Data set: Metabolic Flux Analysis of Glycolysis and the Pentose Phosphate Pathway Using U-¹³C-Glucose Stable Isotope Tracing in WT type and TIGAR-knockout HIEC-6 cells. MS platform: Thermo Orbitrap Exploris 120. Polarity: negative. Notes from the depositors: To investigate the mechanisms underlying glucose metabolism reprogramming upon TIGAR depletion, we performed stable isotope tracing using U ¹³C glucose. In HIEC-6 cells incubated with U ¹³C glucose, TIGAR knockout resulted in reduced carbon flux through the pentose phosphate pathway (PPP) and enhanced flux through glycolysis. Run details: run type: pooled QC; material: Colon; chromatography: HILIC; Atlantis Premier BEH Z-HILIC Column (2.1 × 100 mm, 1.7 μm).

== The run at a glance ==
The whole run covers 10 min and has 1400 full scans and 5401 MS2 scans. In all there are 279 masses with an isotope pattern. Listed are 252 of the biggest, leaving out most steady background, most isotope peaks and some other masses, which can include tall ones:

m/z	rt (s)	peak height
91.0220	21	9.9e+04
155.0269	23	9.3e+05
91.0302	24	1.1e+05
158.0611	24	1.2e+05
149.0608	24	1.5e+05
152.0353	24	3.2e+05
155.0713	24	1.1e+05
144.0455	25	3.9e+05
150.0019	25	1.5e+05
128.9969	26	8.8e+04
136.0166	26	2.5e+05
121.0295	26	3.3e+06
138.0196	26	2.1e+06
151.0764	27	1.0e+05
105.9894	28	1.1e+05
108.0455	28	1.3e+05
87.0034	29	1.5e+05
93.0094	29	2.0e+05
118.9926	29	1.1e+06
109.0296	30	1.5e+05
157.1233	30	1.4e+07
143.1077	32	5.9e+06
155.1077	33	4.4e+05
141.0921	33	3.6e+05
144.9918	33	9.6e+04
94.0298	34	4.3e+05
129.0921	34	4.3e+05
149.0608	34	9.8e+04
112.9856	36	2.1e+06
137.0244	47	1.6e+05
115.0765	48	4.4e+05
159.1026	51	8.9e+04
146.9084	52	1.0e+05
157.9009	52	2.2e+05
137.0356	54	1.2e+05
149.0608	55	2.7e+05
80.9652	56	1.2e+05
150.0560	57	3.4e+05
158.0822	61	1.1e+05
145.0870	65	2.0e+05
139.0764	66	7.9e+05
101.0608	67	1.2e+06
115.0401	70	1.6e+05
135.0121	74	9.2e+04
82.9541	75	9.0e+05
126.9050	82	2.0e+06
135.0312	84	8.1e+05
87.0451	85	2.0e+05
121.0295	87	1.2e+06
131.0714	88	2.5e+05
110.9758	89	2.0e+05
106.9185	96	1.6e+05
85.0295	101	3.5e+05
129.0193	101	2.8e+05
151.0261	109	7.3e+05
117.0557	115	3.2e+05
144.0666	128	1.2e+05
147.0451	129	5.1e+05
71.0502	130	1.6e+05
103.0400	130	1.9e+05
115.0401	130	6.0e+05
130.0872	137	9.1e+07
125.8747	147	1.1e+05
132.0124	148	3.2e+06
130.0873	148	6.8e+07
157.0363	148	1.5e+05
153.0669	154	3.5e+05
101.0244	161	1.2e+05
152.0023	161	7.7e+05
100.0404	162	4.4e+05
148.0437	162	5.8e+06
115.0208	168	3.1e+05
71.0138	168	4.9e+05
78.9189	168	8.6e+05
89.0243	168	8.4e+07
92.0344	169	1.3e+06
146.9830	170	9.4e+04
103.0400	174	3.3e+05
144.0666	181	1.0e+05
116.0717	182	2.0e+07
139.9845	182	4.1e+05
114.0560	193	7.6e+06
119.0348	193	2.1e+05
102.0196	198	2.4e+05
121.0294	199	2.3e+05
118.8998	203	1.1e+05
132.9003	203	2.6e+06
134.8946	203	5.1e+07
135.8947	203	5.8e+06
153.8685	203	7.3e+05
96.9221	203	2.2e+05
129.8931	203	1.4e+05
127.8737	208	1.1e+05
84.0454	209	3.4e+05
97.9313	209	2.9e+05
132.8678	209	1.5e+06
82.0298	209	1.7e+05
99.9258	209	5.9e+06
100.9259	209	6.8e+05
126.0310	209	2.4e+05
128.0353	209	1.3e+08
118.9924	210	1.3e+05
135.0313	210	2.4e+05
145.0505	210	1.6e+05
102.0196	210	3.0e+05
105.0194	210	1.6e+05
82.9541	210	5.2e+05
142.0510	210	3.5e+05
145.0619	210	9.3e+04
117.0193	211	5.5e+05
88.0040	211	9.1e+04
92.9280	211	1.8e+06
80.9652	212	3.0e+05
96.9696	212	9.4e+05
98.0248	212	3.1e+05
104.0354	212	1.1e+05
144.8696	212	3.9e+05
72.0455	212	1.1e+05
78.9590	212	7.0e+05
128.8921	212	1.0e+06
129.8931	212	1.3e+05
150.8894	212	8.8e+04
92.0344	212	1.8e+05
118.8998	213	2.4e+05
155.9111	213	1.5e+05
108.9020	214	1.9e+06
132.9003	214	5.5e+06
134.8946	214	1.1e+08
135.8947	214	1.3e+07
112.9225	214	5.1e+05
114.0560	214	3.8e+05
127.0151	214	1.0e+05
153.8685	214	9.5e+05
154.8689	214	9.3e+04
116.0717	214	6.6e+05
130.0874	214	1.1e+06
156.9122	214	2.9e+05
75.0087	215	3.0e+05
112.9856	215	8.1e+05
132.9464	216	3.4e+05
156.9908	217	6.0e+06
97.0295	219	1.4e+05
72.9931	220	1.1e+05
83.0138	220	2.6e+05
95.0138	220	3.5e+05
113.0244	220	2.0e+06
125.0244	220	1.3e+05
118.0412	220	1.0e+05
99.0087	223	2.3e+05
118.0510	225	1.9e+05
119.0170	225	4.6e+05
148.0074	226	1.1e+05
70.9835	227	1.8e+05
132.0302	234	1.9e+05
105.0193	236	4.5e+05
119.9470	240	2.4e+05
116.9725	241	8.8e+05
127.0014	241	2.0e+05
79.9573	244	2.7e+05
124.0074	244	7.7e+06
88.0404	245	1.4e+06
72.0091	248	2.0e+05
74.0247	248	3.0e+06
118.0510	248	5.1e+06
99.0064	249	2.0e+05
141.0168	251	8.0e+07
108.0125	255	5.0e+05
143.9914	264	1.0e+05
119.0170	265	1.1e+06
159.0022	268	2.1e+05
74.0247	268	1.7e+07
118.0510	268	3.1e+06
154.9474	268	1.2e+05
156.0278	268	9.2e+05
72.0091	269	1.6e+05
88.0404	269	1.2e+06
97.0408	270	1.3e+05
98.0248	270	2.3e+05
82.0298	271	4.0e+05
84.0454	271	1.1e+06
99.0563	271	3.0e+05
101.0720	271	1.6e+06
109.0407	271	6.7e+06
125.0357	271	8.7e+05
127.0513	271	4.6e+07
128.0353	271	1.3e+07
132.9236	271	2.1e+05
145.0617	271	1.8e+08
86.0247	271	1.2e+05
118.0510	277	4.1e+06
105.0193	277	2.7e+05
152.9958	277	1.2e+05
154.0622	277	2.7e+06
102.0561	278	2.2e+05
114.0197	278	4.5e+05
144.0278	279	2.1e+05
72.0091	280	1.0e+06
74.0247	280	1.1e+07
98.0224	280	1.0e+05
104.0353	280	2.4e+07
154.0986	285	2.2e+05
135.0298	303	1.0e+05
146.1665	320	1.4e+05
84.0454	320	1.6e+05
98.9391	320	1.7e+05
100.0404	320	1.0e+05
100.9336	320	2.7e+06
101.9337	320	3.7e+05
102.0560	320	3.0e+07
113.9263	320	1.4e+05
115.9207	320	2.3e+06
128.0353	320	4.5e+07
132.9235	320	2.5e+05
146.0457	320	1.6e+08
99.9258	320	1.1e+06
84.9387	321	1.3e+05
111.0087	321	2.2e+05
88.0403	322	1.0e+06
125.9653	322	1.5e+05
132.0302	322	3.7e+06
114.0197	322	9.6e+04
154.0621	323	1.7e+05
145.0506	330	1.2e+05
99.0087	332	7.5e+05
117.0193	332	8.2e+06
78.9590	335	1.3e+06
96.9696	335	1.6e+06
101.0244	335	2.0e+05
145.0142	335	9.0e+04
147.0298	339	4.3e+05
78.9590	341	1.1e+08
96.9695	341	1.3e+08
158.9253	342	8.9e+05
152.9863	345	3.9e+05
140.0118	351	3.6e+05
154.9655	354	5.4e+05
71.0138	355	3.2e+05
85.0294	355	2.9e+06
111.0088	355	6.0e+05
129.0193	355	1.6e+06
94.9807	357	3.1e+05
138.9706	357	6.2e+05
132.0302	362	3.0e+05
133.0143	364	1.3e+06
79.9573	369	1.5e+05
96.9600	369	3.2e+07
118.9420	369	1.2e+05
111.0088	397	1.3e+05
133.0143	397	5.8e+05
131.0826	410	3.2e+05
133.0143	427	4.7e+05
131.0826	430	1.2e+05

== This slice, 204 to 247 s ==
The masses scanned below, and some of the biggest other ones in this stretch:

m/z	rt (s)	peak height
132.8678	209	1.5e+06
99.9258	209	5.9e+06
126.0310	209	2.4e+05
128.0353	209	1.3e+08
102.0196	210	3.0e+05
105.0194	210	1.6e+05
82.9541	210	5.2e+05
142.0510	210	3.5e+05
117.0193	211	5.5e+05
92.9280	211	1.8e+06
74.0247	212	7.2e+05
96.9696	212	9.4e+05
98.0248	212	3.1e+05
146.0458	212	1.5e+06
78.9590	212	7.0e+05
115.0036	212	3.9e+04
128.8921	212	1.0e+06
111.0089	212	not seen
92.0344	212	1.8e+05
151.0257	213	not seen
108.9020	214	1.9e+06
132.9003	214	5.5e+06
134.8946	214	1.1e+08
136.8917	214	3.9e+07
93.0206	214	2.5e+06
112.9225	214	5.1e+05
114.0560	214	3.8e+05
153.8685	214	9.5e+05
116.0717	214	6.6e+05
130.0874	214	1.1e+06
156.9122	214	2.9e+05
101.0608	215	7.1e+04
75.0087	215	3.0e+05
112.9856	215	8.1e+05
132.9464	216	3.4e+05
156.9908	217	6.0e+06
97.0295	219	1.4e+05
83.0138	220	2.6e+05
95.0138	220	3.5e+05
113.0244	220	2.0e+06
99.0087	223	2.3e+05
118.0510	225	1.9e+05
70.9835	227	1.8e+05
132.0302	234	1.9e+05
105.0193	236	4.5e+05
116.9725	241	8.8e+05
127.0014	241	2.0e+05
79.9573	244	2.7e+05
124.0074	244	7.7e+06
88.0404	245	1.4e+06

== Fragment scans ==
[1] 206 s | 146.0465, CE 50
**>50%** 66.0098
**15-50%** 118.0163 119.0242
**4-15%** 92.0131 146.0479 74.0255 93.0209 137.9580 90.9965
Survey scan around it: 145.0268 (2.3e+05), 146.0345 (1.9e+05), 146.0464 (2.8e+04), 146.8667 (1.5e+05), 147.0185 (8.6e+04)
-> Ion formula C5H8NO4-; adduct and structure open. The spectrum may be mixed.

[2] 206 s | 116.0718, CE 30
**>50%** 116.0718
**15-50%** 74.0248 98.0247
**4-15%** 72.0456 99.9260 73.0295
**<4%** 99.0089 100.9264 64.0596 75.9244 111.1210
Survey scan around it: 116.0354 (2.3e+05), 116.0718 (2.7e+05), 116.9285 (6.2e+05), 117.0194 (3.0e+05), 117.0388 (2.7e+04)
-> Likely formula C5H11NO2 ([M-H]-, ion C5H10NO2-).
Structure candidates for C5H11NO2 [M-H]-, most likely first:
VALINE, CC(C)C(N)C(=O)O (17%)
Norvaline, CCCC(N)C(=O)O (9%)
not listed (74%)
Fragment ions:
116.0718 C5H10NO2- precursor
74.0248 C2H4NO2- (loss of C3H6)
73.0295 C3H5O2- (loss of C2H5N)
72.0456 C3H6NO- (loss of C2H4O)

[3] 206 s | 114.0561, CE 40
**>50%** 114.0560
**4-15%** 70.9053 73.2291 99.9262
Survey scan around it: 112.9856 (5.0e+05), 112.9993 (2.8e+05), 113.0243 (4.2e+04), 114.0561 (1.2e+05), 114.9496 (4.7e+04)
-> Ion formula C5H8NO2-; adduct and structure open. A better scan would help confirm this.

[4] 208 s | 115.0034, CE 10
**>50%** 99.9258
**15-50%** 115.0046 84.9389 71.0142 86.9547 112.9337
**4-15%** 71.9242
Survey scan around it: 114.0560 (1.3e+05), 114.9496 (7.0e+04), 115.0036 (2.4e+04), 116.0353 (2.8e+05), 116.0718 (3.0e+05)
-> Likely formula C4H4O4 ([M-H]-, ion C4H3O4-). The spectrum may be mixed.

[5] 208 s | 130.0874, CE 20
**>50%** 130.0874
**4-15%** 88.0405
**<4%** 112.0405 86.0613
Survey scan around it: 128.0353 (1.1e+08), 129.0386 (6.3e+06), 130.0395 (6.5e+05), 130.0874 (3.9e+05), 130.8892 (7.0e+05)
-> Ion formula C6H12NO2-; adduct and structure open.
Fragment ions:
130.0874 C6H12NO2- precursor
88.0405 C3H6NO2- (loss of C3H6)
86.0613 C4H8NO- (loss of C2H4O)

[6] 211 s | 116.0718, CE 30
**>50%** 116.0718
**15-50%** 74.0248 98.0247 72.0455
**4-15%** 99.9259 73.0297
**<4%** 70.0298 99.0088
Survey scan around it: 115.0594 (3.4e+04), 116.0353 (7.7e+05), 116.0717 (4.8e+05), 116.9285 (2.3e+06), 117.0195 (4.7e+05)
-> Likely formula C5H11NO2 ([M-H]-, ion C5H10NO2-). Class: Carboxylic acids and derivatives.
Structure candidates for C5H11NO2 [M-H]-, most likely first:
VALINE, CC(C)C(N)C(=O)O (17%)
not listed (83%)
Fragment ions:
116.0718 C5H10NO2- precursor
74.0248 C2H4NO2- (loss of C3H6)
73.0297 C3H5O2- (loss of C2H5N)
72.0455 C3H6NO- (loss of C2H4O)
70.0298 C3H4NO- (loss of C2H6O)

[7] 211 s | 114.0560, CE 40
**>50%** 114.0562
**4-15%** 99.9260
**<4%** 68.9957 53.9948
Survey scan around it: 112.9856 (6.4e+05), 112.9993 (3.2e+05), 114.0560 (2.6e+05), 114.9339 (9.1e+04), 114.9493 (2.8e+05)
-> Tentative composition C5H8NO2-.

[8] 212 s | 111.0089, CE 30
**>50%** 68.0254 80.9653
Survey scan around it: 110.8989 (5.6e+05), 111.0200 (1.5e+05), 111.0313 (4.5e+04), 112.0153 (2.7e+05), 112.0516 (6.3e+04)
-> Ion formula C5H3O3-; adduct and structure open. A better scan would help confirm this.

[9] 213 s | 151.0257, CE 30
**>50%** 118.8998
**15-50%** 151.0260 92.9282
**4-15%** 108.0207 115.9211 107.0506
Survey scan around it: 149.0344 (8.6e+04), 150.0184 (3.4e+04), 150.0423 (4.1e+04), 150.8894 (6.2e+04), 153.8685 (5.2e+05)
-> Ion formula C5H3N4O2-; adduct and structure open. Some main peaks are unassigned, so the spectrum may be mixed.

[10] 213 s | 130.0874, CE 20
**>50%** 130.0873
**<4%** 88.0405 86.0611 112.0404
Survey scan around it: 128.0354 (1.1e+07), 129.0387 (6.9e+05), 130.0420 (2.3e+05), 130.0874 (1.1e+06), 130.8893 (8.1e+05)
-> Ion formula C6H12NO2-; adduct and structure open. Class: Carboxylic acids and derivatives.
Fragment ions:
130.0873 C6H12NO2- precursor
88.0405 C3H6NO2- (loss of C3H6)
86.0611 C4H8NO- (loss of C2H4O)

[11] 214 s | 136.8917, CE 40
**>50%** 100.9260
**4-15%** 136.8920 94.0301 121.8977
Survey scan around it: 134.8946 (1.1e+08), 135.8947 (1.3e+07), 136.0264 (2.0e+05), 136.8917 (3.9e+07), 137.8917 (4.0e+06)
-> Likely inorganic or metal-containing ion.

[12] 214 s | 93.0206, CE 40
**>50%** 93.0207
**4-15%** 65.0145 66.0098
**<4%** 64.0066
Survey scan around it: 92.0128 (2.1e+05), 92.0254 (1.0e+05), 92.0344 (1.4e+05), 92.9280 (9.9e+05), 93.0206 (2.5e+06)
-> Likely formula C3H2N4 ([M-H]-, ion C3HN4-).

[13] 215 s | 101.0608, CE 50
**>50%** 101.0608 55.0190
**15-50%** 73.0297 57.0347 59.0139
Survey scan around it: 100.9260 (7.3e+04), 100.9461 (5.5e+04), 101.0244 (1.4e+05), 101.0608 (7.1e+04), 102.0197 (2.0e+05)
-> [M-H]- of C5H10O2; best candidate, uncertain: Ethyl propionate, CCOC(=O)CC. The spectrum may be mixed.
Structure candidates for C5H10O2 [M-H]-, most likely first:
Ethyl propionate, CCOC(=O)CC (63%)
2-methylbutanoate, CCC(C)C(=O)O (4%)
not listed (33%)
Fragment ions:
101.0608 C5H9O2- precursor
73.0297 C3H5O2- (loss of C2H4)
59.0139 C2H3O2- (loss of C3H6)
57.0347 C3H5O- (loss of C2H4O)
55.0190 C3H3O- (loss of C2H6O)

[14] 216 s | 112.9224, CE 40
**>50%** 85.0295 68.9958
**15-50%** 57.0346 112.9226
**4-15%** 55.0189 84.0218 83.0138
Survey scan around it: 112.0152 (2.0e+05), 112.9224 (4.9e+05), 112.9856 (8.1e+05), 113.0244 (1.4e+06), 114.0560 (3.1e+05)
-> Formula: undetermined. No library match. The spectrum may be mixed.

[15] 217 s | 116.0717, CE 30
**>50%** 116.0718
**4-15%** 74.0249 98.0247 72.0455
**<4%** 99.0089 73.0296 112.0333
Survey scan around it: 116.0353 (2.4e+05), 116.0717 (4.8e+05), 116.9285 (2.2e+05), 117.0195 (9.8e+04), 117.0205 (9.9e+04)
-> Likely formula C5H11NO2 ([M-H]-, ion C5H10NO2-).
Structure candidates for C5H11NO2 [M-H]-, most likely first:
VALINE, CC(C)C(N)C(=O)O (17%)
not listed (83%)
Fragment ions:
116.0718 C5H10NO2- precursor
74.0249 C2H4NO2- (loss of C3H6)
73.0296 C3H5O2- (loss of C2H5N)
72.0455 C3H6NO- (loss of C2H4O)

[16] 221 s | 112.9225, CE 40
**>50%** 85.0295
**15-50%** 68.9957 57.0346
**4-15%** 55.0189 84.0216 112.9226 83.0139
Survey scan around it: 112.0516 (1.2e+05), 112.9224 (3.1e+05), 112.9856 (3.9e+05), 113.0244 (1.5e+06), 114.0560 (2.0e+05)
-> Formula: undetermined. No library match. The spectrum may be mixed.

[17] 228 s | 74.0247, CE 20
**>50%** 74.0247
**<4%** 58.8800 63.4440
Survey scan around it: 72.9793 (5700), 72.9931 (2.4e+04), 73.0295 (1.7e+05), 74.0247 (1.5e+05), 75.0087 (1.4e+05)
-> Ion formula C2H4NO2-; adduct and structure open. Possibly formed in the source.

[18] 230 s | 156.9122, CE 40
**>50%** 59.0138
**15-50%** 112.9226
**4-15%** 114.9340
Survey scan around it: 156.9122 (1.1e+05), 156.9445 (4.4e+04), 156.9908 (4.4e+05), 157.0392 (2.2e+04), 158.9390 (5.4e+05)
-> Formula: undetermined. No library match. The spectrum may be mixed.

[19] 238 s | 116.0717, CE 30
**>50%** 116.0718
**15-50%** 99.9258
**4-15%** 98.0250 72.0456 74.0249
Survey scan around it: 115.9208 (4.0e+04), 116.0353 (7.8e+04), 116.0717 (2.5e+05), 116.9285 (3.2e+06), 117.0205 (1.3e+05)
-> Likely formula C5H11NO2 ([M-H]-, ion C5H10NO2-).

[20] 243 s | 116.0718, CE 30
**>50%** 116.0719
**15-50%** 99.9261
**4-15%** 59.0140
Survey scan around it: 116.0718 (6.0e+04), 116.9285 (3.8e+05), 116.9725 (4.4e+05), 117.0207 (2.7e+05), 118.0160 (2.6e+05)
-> Ion formula C5H10NO2-; adduct and structure open. A better scan would help confirm this.

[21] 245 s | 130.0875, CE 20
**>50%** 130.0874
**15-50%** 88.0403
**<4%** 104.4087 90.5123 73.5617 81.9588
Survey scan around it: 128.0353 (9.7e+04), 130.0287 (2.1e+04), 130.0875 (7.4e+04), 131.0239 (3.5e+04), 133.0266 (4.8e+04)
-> Ion formula C6H12NO2-; adduct and structure open. Class: Carboxylic acids and derivatives. A better scan would help confirm this.
Fragment ions:
130.0874 C6H12NO2- precursor
88.0403 C3H6NO2- (loss of C3H6)

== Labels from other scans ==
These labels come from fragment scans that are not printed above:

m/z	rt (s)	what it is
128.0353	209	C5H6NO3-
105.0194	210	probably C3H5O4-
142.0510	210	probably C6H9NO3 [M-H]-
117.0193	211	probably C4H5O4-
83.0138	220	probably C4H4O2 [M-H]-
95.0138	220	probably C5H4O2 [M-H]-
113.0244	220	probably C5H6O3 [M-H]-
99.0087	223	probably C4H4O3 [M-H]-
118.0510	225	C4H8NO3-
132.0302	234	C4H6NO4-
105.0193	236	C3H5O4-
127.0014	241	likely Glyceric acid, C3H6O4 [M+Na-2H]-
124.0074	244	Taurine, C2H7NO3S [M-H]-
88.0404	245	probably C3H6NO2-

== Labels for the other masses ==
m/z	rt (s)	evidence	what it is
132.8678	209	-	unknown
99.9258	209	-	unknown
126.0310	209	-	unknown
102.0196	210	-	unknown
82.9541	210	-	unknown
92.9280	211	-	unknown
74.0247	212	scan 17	probably C2H4NO2-
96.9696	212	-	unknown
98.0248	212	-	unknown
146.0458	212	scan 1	probably C5H8NO4- (the spectrum may be mixed)
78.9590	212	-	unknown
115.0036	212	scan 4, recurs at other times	probably C4H4O4 [M-H]- (the spectrum may be mixed) (perhaps background, or a peak's tail)
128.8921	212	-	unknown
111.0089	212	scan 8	probably C5H3O3- (not in the survey scan, so doubtful)
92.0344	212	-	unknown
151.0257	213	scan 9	probably C5H3N4O2- (the spectrum may be mixed) (not in the survey scan, so doubtful)
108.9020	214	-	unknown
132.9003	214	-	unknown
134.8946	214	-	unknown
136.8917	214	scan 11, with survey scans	probably an isotope peak of 134.8946
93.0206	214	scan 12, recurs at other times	probably C3H2N4 [M-H]- (perhaps background, or a peak's tail)
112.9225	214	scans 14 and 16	unknown
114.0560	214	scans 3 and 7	probably C5H8NO2-
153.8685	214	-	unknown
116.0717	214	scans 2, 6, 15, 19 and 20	probably C5H11NO2 [M-H]-
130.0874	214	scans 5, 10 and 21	C6H12NO2-
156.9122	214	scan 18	unknown
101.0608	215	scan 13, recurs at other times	tentatively Ethyl propionate, C5H10O2 [M-H]- (the spectrum may be mixed) (perhaps background, or a peak's tail)
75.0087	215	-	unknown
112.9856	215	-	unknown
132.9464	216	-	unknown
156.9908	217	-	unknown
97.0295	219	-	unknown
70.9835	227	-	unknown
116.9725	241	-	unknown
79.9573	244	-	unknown